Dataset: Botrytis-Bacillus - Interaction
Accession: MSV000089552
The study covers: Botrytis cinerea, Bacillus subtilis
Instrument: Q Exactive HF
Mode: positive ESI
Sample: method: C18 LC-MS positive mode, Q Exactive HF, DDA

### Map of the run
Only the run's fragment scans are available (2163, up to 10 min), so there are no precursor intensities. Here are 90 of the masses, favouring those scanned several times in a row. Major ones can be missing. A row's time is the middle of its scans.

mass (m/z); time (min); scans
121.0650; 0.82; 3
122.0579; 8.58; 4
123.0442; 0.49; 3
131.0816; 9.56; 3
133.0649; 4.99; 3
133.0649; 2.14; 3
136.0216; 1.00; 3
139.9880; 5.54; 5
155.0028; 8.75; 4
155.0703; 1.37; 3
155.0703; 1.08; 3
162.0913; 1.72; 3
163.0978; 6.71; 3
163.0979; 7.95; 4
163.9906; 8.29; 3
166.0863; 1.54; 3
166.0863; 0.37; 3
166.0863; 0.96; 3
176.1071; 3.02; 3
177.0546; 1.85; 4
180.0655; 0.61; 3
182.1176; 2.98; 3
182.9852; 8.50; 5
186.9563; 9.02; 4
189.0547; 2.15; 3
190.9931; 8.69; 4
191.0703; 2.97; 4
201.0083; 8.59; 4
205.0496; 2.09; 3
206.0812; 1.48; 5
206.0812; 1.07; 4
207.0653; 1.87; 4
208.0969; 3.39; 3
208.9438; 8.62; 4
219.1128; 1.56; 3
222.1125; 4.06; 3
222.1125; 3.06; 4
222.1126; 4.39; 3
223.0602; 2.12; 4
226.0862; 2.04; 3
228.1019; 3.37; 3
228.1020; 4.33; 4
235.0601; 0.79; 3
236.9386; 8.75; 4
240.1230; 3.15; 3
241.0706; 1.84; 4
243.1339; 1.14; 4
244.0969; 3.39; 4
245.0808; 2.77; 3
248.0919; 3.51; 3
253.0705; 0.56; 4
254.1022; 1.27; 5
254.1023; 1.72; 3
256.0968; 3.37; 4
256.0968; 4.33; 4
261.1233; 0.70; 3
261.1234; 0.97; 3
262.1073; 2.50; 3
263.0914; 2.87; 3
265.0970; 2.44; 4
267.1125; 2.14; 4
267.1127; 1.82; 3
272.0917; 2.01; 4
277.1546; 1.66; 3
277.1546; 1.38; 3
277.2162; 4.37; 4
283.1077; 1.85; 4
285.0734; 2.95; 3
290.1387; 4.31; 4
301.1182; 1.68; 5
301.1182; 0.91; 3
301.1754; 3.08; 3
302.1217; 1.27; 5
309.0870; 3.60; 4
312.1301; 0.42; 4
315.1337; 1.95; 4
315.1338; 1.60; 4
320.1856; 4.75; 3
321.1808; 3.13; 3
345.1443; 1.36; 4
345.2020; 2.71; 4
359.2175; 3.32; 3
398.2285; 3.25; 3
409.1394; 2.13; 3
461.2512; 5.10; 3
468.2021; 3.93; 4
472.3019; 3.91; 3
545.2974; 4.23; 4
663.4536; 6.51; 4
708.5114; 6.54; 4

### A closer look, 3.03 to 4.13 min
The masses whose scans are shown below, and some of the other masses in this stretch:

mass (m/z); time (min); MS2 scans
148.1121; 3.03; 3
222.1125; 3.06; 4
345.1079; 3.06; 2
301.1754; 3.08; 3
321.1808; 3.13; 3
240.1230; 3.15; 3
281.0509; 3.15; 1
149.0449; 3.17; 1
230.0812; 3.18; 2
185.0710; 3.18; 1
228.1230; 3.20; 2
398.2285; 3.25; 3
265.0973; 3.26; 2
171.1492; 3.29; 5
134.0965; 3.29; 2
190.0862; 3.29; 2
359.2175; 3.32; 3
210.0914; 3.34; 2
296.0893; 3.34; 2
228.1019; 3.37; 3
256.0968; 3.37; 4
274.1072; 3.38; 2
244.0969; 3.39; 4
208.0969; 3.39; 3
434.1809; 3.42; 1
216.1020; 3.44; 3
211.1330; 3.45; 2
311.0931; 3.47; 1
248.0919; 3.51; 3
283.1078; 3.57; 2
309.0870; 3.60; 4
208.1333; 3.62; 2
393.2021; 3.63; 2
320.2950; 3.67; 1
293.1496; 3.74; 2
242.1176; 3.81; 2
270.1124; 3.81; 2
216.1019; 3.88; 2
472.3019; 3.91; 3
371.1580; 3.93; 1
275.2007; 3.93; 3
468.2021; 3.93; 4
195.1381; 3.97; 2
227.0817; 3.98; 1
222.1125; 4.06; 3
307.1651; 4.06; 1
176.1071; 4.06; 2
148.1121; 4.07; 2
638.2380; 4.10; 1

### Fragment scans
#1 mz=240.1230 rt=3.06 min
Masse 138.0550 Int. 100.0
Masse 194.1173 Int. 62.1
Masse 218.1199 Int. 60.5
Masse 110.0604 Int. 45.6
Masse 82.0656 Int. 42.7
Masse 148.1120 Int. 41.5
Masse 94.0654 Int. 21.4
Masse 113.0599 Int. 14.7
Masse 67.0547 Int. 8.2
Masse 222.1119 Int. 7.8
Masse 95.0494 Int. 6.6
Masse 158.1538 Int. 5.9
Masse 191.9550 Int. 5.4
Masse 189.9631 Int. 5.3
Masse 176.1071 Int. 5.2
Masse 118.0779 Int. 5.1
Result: Likely formula C12H17NO4 ([M+H]+, ion C12H18NO4+). (p = 0.94).
Peaks: m/z 194.1173 C11H16NO2+ (loss of CH2O2); m/z 176.1071 C11H14NO+ (loss of CH2O2 + H2O); m/z 148.1120 C10H14N+ (loss of C2H4O4); m/z 138.0550 C7H8NO2+ (loss of C5H10O2); m/z 113.0599 C6H9O2+ (loss of C6H9NO2); m/z 110.0604 C6H8NO+ (loss of C6H10O3); m/z 95.0494 C6H7O+ (loss of C6H11NO3); m/z 94.0654 C6H8N+ (loss of C6H10O4); m/z 82.0656 C5H8N+ (loss of C7H10O4); m/z 67.0547 C5H7+ (loss of C7H11NO4)

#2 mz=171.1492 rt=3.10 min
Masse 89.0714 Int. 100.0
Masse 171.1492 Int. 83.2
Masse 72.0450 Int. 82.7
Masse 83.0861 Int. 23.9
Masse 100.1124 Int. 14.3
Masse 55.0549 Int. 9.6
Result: Likely formula C9H18N2O ([M+H]+, ion C9H19N2O+). (p = 0.90).
Peaks: m/z 171.1492 C9H19N2O+ precursor; m/z 100.1124 C6H14N+ (loss of C3H5NO); m/z 89.0714 C3H9N2O+ (loss of C6H10); m/z 83.0861 C6H11+ (loss of C3H8N2O); m/z 72.0450 C3H6NO+ (loss of C6H13N); m/z 55.0549 C4H7+ (loss of C5H12N2O)
Ranked candidates for C9H18N2O [M+H]+: 0.28 3-Cyclohexyl-1,1-dimethylurea, CN(C)C(=O)NC1CCCCC1; 0.72 other

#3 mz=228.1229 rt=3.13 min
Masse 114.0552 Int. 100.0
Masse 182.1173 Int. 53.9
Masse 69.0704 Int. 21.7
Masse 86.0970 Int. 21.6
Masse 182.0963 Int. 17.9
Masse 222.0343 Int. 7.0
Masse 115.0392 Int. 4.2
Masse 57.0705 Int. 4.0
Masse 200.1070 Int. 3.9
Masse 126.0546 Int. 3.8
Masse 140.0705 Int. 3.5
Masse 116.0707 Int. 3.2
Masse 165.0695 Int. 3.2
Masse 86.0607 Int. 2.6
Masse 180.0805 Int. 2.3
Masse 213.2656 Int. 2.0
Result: Ion formula C11H18NO4+; adduct and structure open. (p = 1.00). Likely class: Carboxylic acids and derivatives.
Peaks: m/z 182.1173 C10H16NO2+ (loss of CH2O2); m/z 115.0392 C5H7O3+ (loss of C6H11NO); m/z 114.0552 C5H8NO2+ (loss of C6H10O2); m/z 86.0970 C5H12N+ (loss of C6H6O4); m/z 69.0704 C5H9+ (loss of C6H9NO4)
Ranked candidates: 0.06 CCC(C)C(C(=O)O)N1C(=O)CC(C)C1=O as [M+H]+; 0.04 CCC(C)C(NC(=O)C(C)CC(=O)O)C(=O)O as [M+H-H2O]+ (in silico); 0.90 other

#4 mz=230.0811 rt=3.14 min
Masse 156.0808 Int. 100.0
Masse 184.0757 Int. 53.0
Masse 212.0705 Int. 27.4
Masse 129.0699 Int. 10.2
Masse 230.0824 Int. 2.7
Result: Ion C13H12NO3+; neutral C13H11NO3, RDBE 9; structure open.
Peaks: m/z 230.0824 C13H12NO3+ precursor; m/z 212.0705 C13H10NO2+ (loss of H2O); m/z 184.0757 C12H10NO+ (loss of CH2O2); m/z 156.0808 C11H10N+ (loss of C2H2O3); m/z 129.0699 C10H9+ (loss of C3H3NO3)

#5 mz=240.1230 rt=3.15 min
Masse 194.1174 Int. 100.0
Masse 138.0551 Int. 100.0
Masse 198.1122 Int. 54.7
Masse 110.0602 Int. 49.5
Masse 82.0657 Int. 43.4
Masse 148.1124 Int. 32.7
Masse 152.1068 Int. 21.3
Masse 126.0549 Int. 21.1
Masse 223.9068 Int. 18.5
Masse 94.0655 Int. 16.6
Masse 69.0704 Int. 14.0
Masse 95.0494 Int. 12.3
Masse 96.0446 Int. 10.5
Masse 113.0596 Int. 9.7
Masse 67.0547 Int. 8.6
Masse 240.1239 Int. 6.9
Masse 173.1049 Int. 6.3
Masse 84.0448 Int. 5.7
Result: Ion formula C12H18NO4+; adduct and structure open. (p = 0.99).
Peaks: m/z 240.1239 C12H18NO4+ precursor; m/z 198.1122 C10H16NO3+ (loss of C2H2O); m/z 194.1174 C11H16NO2+ (loss of CH2O2); m/z 152.1068 C9H14NO+ (loss of C3H4O3); m/z 148.1124 C10H14N+ (loss of C2H4O4); m/z 138.0551 C7H8NO2+ (loss of C5H10O2); m/z 126.0549 C6H8NO2+ (loss of C6H10O2); m/z 113.0596 C6H9O2+ (loss of C6H9NO2); m/z 110.0602 C6H8NO+ (loss of C6H10O3); m/z 96.0446 C5H6NO+ (loss of C7H12O3); m/z 95.0494 C6H7O+ (loss of C6H11NO3); m/z 94.0655 C6H8N+ (loss of C6H10O4); m/z 84.0448 C4H6NO+ (loss of C8H12O3); m/z 82.0657 C5H8N+ (loss of C7H10O4); m/z 69.0704 C5H9+ (loss of C7H9NO4); m/z 67.0547 C5H7+ (loss of C7H11NO4)

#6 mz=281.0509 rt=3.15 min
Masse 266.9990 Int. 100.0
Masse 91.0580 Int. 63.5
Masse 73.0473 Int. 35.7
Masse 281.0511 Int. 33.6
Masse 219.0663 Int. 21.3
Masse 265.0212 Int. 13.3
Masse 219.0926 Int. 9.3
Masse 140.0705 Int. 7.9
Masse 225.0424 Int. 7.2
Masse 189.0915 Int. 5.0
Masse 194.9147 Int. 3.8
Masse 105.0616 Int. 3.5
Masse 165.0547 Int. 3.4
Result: Likely siloxane background ion. (p = 0.95)

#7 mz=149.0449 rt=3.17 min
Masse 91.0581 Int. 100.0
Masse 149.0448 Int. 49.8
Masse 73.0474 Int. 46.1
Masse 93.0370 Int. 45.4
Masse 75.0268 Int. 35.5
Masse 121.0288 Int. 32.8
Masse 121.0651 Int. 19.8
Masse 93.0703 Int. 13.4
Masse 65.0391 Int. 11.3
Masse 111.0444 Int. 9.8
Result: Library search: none. No confident formula. By mass alone: 111.0444 C6H7O2+.

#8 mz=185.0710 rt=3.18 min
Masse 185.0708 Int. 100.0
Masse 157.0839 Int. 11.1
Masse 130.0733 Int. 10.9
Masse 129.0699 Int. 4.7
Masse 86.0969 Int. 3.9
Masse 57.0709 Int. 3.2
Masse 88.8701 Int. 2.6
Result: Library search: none. No confident formula. By mass alone: 129.0699 C10H9+.

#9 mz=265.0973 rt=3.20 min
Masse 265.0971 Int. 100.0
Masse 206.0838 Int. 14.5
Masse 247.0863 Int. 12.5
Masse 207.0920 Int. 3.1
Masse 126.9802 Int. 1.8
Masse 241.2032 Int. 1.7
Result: Likely formula C16H12N2O2 ([M+H]+, ion C16H13N2O2+). (p = 0.84).
Peaks: m/z 265.0971 C16H13N2O2+ precursor; m/z 247.0863 C16H11N2O+ (loss of H2O); m/z 207.0920 C14H11N2+ (loss of C2H2O2); m/z 206.0838 C14H10N2+•
Ranked candidates for C16H12N2O2 [M+H]+: 0.41 Perlolyrine, OCc1ccc(-c2nccc3c2[nH]c2ccccc23)o1; 0.07 OCc1ccc(-c2nccc3[nH]c4ccccc4c23)o1; 0.03 2-oxo-2-(3-phenyl-2H-phthalazin-1-yl)acetaldehyde, O=CC(=O)C1=c2ccccc2=CN(c2ccccc2)N1; 0.49 other

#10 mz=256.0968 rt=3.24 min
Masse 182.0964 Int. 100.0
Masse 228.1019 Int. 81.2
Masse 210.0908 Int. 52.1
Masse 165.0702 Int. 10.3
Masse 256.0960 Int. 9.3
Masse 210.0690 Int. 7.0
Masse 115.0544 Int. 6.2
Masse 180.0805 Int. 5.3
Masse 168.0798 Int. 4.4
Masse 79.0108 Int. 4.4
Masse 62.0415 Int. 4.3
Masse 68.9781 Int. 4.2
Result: Likely formula C15H13NO3 ([M+H]+, ion C15H14NO3+). (p = 0.80).
Peaks: m/z 256.0960 C15H14NO3+ precursor; m/z 228.1019 C14H14NO2+ (loss of CO); m/z 182.0964 C13H12N+ (loss of C2H2O3); m/z 180.0805 C13H10N+ (loss of C2H4O3); m/z 165.0702 C13H9+ (loss of C2H5NO3); m/z 115.0544 C9H7+ (loss of C6H7NO3)
Ranked candidates for C15H13NO3 [M+H]+: 0.31 O=Cc1ccc2n1C(Cc1ccccc1)C(=O)OC2; 0.69 other

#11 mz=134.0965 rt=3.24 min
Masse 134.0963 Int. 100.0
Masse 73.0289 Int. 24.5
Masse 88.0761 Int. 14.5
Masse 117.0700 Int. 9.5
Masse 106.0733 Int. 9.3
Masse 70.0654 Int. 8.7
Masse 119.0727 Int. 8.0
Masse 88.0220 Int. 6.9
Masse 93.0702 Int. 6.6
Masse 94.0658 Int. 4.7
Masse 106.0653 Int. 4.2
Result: Ion formula C9H12N+; adduct and structure open.

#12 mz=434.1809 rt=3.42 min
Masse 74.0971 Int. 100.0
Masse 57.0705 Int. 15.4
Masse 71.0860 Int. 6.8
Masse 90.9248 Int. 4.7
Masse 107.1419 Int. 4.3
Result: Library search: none. Tentative formulas, best first: C22H28NO8+, score 0.70. Assuming C22H28NO8+: peaks explained: 71.0860 C5H11+, 57.0705 C4H9+.

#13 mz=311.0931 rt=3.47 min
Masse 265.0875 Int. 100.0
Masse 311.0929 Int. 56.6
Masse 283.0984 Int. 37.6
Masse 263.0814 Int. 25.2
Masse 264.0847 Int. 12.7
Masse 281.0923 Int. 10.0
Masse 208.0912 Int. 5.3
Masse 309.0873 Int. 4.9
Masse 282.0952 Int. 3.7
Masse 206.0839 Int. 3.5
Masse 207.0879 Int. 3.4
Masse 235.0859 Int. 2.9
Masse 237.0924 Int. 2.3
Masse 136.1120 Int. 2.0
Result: Tentative composition C18H15O5+. (p = 0.64).
Peaks: m/z 265.0875 C17H13O3+ (loss of CH2O2)

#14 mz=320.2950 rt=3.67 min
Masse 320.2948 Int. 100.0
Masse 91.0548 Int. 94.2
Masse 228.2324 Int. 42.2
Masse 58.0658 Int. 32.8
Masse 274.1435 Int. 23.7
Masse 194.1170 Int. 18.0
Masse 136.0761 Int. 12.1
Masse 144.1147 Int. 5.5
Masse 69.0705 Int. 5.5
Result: Likely formula C21H38NO ([M]+, ion C21H38NO+). (p = 0.92). Likely class: Benzene and substituted derivatives.
Peaks: m/z 320.2948 C21H38NO+ precursor; m/z 228.2324 C14H30NO+ (loss of C7H8); m/z 136.0761 C8H10NO+ (loss of C13H28); m/z 91.0548 C7H7+; m/z 69.0705 C5H9+; m/z 58.0658 C3H8N+

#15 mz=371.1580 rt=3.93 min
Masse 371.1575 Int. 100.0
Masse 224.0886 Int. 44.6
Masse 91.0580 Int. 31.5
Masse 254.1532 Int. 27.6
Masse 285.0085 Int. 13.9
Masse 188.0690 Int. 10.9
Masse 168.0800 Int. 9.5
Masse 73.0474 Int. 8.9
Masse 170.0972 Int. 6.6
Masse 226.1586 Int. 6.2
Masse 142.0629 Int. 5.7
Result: Likely formula C18H24N2O5 ([M+Na]+, ion C18H24N2NaO5+).

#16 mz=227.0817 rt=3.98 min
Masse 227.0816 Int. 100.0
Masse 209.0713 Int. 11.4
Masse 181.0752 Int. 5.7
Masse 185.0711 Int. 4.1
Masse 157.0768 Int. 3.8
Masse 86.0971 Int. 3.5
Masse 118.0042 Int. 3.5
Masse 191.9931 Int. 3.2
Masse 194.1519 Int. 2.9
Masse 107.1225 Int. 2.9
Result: Likely formula C13H10N2O2 ([M+H]+, ion C13H11N2O2+). (p = 0.79).
Peaks: m/z 227.0816 C13H11N2O2+ precursor; m/z 209.0713 C13H9N2O+ (loss of H2O); m/z 185.0711 C11H9N2O+ (loss of C2H2O); m/z 157.0768 C10H9N2+ (loss of C3H2O2)

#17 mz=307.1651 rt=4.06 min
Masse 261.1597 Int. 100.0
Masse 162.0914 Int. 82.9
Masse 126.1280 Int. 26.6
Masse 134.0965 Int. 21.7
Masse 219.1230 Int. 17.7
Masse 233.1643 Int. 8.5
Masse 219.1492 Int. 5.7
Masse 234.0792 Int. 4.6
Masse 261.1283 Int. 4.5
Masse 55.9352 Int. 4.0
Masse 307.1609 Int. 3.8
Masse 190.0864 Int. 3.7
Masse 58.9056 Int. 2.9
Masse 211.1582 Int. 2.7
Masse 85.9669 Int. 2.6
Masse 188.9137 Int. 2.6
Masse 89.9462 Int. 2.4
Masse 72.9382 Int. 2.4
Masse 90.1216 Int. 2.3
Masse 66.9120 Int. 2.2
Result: Likely formula C16H22N2O4 ([M+H]+, ion C16H23N2O4+). (p = 0.87). Likely class: Carboxylic acids and derivatives.
Peaks: m/z 261.1597 C15H21N2O2+ (loss of CH2O2); m/z 219.1492 C13H19N2O+ (loss of C3H4O3); m/z 162.0914 C10H12NO+ (loss of C6H11NO3); m/z 134.0965 C9H12N+ (loss of C7H11NO4); m/z 126.1280 C8H16N+ (loss of C8H7NO4)

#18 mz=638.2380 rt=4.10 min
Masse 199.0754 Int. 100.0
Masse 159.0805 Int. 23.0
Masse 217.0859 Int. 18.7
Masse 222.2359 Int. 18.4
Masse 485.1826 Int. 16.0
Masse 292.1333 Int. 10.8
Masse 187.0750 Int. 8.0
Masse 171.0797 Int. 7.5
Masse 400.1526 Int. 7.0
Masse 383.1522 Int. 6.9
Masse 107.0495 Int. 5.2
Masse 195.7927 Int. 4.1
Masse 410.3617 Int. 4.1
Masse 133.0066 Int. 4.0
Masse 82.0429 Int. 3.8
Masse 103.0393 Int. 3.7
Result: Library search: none. Tentative formulas, best first: C29H40N3O11S+, score 0.10. By mass alone: 107.0495 C7H7O+.

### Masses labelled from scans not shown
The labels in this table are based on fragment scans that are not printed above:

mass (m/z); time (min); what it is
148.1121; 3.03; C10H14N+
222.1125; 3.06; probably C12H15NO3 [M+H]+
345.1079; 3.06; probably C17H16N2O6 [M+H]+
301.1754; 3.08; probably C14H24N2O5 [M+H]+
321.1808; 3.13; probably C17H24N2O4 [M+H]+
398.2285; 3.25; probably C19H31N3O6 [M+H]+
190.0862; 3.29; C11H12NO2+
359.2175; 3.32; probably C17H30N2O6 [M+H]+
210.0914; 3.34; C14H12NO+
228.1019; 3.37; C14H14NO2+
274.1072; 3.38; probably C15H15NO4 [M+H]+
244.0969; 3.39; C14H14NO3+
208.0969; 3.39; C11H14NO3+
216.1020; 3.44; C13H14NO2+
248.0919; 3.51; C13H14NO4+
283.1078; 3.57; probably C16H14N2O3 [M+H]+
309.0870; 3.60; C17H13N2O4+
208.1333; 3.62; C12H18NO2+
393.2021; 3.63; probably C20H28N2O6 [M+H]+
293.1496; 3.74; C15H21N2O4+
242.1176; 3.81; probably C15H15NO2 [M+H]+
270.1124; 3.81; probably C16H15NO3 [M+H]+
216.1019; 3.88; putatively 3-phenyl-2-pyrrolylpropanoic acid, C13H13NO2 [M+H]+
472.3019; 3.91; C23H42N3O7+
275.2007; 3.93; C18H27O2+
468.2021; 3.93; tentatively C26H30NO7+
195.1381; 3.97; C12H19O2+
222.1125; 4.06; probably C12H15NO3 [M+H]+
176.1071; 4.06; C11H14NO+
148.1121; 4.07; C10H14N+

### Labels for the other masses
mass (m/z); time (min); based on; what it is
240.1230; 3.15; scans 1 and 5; probably C12H17NO4 [M+H]+
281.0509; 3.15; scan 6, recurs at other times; probably a siloxane background ion (perhaps background, or a peak's tail)
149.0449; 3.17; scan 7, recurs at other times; no label (perhaps background, or a peak's tail)
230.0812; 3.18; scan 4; C13H12NO3+
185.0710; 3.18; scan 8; no label
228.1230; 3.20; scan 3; C11H18NO4+
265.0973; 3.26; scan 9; probably C16H12N2O2 [M+H]+
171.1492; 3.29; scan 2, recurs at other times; probably C9H18N2O [M+H]+ (perhaps background, or a peak's tail)
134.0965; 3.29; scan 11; probably C9H12N+
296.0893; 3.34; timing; probably [M+Na]+ of the molecule that gives 274.1072 (C15H15NO4)
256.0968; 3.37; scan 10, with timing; probably [M+H-H2O]+ of the molecule that gives 274.1072 (C15H15NO4)
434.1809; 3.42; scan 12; no label
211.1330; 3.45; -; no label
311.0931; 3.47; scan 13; tentatively C18H15O5+
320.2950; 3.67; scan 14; probably C21H38NO [M]+
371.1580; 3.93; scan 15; probably C18H24N2O5 [M+Na]+
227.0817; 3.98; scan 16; probably C13H10N2O2 [M+H]+
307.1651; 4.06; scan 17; probably C16H22N2O4 [M+H]+
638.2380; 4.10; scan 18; no label

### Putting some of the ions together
- At 3.38 min, 3 masses probably come from one molecule, C15H15NO4: 274.1072 [M+H]+, 296.0893 [M+Na]+ and 256.0968 [M+H-H2O]+.